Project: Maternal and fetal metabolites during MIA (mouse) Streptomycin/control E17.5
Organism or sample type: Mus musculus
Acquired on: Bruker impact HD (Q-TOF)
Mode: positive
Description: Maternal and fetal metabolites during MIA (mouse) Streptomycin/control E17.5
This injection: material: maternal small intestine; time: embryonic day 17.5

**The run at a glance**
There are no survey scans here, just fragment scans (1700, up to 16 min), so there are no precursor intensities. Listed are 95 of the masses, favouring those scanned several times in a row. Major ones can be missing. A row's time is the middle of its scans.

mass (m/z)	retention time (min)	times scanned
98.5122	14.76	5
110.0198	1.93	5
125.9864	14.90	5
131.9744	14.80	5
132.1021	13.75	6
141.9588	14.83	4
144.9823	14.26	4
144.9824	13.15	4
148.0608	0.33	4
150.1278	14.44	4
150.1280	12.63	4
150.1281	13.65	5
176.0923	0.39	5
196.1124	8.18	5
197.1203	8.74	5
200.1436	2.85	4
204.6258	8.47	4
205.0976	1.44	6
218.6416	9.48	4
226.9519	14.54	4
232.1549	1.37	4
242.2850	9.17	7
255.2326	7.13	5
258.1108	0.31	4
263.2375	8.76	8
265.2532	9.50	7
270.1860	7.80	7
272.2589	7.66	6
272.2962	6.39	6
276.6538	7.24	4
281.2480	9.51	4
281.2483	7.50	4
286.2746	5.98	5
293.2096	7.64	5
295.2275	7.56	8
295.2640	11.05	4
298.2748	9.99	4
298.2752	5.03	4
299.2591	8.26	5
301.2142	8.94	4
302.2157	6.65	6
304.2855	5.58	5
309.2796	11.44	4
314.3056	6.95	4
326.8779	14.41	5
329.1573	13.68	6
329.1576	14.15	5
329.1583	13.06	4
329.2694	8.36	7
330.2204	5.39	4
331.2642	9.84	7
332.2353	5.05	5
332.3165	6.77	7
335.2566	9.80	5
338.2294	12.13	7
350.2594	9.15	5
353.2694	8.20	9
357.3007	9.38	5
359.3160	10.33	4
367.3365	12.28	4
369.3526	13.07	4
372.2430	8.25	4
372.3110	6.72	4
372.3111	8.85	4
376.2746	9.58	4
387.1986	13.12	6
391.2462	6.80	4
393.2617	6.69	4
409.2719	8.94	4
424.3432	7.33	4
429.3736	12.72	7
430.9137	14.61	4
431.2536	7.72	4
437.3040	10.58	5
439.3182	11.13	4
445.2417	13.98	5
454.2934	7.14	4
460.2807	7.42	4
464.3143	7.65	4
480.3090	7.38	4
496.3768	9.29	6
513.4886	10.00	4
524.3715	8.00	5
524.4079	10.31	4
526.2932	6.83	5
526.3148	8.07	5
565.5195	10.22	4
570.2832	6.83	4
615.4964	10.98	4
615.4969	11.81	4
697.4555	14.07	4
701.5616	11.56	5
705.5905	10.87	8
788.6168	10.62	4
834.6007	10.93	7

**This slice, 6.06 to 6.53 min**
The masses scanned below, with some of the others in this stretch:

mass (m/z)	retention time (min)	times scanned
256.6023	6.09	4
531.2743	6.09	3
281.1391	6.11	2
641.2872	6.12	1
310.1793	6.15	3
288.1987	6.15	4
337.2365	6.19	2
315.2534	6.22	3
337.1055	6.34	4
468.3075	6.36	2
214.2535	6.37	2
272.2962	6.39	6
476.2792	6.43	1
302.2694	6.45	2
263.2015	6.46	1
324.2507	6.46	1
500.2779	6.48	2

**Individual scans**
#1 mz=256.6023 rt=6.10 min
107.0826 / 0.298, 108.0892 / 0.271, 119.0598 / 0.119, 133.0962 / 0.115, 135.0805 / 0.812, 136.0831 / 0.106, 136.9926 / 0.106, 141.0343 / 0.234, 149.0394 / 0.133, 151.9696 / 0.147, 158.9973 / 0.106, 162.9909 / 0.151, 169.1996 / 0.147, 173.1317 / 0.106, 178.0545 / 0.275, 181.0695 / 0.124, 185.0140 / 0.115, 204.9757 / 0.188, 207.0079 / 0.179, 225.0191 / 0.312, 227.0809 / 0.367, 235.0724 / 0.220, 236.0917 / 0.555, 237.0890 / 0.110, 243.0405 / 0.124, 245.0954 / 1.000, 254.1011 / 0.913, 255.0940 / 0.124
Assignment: Unknown.

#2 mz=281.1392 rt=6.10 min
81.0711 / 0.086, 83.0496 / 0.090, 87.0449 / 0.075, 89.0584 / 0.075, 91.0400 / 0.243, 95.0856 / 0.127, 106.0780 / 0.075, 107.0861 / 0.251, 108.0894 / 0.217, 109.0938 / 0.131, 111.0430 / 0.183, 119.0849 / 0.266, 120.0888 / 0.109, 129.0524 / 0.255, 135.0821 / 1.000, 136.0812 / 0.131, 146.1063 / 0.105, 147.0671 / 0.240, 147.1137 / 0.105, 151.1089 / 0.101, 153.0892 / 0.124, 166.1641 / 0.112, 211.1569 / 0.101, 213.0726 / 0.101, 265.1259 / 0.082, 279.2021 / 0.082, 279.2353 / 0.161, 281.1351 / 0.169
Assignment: Losses from the precursor: C6H10O4 to 135.0821. Low-mass fragments fit 107.0861 C8H11+, 95.0856 C7H11+, 83.0496 C5H7O+.

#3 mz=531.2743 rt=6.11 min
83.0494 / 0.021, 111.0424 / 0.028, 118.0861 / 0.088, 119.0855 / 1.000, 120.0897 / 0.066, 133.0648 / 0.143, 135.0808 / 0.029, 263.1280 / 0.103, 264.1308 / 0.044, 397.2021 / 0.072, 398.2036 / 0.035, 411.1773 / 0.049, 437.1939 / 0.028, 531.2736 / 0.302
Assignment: Low-mass fragments fit 119.0855 C9H11+, 118.0861 C5H12NO2+.

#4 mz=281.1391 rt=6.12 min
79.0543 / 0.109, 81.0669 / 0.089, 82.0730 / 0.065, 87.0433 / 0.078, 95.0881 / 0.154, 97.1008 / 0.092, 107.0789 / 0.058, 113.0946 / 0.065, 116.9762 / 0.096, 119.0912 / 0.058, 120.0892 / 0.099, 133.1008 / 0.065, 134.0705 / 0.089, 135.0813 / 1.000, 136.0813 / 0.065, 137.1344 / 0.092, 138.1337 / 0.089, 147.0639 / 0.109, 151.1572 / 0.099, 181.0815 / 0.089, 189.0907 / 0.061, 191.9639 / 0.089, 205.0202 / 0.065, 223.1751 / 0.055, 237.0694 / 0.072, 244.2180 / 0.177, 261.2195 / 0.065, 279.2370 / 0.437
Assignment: Ion formula probably C15H21O5+.

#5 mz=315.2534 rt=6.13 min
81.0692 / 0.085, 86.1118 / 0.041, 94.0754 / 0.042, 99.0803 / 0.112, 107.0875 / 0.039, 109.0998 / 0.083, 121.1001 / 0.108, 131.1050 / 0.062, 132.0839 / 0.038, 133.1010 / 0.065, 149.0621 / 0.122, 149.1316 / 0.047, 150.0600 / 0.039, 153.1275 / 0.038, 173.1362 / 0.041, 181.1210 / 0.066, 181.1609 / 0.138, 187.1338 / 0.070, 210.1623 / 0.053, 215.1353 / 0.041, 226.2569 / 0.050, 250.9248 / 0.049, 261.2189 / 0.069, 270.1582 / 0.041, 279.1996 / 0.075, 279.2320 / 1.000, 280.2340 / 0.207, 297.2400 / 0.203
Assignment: C18H35O4+; most likely C18H34O4 as [M+H]+. No structure assigned.

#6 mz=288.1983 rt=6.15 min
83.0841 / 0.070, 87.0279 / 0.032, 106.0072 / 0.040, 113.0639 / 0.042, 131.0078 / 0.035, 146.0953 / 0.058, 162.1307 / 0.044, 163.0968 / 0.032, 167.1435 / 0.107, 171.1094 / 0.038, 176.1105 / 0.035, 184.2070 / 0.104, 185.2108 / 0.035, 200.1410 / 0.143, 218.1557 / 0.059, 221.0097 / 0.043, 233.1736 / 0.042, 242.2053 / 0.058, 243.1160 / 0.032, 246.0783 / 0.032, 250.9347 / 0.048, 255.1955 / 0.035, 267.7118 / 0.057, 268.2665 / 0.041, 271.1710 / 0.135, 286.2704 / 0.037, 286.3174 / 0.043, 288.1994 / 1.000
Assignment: Ion formula probably C15H30NO2S+. A better scan would help confirm this.

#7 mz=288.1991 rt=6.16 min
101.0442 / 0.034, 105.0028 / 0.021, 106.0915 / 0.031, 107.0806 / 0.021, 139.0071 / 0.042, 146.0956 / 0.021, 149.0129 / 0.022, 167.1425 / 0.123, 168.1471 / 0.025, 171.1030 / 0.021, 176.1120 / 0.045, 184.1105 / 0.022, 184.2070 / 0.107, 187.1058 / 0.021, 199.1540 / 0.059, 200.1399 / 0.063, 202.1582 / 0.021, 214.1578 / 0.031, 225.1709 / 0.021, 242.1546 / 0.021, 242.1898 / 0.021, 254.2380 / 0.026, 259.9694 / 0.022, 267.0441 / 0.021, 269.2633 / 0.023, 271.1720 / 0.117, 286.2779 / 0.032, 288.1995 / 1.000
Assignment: Ion formula probably C15H30NO2S+.

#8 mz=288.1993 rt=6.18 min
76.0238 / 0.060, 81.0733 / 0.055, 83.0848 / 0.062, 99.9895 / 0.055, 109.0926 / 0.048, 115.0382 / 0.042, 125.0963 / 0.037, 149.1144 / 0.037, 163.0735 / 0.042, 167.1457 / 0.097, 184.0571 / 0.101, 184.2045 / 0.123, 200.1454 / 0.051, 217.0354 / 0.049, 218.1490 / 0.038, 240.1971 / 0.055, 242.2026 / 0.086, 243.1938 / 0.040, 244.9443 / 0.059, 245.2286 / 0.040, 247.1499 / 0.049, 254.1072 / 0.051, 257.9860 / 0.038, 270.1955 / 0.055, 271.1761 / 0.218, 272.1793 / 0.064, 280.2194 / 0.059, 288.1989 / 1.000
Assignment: Ion formula probably C15H30NO2S+. A better scan would help confirm this.

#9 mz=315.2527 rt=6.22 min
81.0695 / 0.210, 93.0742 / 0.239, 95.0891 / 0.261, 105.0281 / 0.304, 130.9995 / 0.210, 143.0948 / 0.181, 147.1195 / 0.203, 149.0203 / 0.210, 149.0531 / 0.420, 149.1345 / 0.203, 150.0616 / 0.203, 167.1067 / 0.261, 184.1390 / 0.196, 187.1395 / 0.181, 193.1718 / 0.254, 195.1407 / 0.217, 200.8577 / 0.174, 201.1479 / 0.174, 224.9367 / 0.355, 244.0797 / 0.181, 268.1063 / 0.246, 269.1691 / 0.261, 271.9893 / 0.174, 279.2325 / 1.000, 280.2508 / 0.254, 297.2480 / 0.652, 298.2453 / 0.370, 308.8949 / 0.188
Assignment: Ion formula probably C18H35O4+. Some main peaks are unassigned, so the spectrum may be mixed.

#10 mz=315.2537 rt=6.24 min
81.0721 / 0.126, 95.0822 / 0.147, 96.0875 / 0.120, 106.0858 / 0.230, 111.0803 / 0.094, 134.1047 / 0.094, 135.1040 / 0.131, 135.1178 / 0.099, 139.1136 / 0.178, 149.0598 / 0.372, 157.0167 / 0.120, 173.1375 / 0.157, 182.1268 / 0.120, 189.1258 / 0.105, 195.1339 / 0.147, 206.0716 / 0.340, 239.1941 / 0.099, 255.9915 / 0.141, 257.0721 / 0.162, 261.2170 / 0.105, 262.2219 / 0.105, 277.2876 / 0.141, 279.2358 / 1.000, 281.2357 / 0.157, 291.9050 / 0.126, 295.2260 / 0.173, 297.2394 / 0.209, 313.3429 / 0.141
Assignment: Ion formula probably C18H35O4+. Some main peaks are unassigned, so the spectrum may be mixed.

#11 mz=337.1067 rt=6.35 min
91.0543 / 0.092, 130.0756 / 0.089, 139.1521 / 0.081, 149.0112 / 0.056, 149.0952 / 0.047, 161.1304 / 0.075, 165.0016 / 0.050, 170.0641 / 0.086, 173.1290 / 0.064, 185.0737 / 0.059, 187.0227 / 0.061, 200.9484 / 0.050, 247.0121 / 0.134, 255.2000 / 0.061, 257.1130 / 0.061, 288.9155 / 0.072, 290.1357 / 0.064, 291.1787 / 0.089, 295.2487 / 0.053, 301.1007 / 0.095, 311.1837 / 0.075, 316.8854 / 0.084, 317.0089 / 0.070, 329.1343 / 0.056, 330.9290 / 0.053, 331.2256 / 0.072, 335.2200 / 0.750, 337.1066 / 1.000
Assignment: Low-mass fragments fit 173.1290 C8H17N2O2+, 91.0543 C7H7+.

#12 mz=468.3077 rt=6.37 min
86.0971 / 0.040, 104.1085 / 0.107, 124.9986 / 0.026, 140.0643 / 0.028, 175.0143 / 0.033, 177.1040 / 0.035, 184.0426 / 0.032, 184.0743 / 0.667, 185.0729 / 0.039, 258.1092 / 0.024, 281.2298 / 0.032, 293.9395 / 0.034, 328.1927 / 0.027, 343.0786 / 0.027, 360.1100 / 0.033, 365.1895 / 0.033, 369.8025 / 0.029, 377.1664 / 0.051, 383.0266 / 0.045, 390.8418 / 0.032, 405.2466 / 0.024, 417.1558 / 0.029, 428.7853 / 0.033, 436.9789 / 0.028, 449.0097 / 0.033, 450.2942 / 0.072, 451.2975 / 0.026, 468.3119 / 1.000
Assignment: [M+H]+ of LPC 14:0, C22H46NO7P (rule-based lipid annotation).

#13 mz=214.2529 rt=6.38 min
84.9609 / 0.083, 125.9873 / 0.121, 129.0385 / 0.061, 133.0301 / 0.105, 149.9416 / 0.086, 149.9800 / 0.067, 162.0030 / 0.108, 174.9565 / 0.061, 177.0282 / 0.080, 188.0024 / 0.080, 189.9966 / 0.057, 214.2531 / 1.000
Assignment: Ion formula probably C14H32N+.

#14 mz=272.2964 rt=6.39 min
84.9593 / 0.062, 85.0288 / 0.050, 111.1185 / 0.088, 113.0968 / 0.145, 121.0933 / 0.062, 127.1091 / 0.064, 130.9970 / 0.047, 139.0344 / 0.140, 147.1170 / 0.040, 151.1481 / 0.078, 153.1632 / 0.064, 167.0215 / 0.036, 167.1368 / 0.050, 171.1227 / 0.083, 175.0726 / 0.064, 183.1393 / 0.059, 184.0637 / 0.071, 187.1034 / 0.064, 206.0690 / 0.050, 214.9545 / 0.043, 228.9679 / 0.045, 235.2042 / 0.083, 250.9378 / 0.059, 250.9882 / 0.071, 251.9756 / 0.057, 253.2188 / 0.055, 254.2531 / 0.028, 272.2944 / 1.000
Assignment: No annotation.

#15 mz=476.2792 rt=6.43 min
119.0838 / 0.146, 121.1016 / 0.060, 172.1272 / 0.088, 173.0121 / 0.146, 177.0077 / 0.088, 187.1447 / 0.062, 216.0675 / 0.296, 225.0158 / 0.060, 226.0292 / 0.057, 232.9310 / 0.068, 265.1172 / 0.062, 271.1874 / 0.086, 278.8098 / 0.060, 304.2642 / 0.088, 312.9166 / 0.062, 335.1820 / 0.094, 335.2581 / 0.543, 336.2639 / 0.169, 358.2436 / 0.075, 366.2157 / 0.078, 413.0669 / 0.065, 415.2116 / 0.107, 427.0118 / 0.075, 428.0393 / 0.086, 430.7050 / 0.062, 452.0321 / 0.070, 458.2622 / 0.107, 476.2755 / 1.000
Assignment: Lipid: LPE 18:3 (C23H42NO7P, [M+H]+). Double-bond position and branching are not determined.

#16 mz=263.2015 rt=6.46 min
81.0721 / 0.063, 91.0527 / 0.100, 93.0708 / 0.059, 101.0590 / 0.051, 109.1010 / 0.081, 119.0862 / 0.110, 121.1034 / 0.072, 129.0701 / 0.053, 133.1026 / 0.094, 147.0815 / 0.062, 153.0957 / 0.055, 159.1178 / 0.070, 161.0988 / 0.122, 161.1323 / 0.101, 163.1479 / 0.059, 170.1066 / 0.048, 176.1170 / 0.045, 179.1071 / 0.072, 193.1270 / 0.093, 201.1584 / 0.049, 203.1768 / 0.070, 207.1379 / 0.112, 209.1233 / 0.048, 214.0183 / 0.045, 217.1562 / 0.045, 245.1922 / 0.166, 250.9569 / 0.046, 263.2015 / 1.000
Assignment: The ion is C17H27O2+.

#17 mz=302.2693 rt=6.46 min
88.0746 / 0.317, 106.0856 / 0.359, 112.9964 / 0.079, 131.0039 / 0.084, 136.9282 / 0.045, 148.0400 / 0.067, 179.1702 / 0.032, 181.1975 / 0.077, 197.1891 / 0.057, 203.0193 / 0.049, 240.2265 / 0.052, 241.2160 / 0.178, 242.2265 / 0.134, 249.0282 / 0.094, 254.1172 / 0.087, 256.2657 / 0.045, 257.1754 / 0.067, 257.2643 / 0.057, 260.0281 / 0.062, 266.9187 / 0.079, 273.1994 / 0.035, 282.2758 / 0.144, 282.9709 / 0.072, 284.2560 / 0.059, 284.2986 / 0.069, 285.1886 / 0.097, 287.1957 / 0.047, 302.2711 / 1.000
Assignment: C17H36NO3+; most likely C17H35NO3 as [M+H]+. No structure assigned.

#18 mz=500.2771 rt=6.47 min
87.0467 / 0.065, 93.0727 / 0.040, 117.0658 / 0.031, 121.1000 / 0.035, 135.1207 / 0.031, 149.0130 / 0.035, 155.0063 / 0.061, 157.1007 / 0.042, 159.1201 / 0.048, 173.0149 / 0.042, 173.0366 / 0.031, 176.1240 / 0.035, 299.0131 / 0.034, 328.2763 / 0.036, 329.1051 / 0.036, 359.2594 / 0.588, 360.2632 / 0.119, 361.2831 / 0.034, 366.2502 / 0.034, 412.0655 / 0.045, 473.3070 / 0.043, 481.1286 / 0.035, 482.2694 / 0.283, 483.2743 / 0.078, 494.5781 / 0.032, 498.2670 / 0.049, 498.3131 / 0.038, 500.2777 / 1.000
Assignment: lysophosphatidylethanolamine; LPE 20:5; C25H42NO7P; [M+H]+.

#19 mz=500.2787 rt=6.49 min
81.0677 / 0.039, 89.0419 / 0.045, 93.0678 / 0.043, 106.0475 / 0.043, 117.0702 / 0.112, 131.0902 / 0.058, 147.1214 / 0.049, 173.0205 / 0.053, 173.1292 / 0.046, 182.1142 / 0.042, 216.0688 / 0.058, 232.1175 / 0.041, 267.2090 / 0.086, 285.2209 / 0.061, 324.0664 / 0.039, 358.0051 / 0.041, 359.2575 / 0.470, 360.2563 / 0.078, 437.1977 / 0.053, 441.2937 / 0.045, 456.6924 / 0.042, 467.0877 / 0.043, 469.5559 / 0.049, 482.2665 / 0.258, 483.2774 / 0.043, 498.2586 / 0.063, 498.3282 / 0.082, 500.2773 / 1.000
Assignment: Lipid: LPE 20:5 (C25H42NO7P, [M+H]+).

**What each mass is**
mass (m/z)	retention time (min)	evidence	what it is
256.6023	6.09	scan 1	not assigned
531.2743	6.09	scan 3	not assigned
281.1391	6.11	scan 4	tentatively C15H21O5+
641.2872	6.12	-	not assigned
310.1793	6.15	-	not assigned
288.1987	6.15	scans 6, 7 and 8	tentatively C15H30NO2S+
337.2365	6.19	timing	probably [M+Na]+ of the molecule that gives 315.2534 (C18H34O4)
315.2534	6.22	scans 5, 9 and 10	probably C18H34O4 [M+H]+
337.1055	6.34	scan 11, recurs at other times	not assigned (perhaps background, or a peak's tail)
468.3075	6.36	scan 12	LPC 14:0, C22H46NO7P [M+H]+
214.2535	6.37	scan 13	tentatively C14H32N+
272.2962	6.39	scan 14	not assigned
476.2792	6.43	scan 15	LPE 18:3, C23H42NO7P [M+H]+
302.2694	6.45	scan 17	probably C17H35NO3 [M+H]+
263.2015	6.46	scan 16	probably C17H27O2+
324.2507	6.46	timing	probably [M+Na]+ of the molecule that gives 302.2694 (C17H35NO3)
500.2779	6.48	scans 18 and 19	LPE 20:5, C25H42NO7P [M+H]+

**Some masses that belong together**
- At 6.22 min, 2 masses probably come from one molecule, C18H34O4: 315.2534 [M+H]+ and 337.2365 [M+Na]+.
- At 6.45 min, 2 masses probably come from one molecule, C17H35NO3: 302.2694 [M+H]+ and 324.2507 [M+Na]+.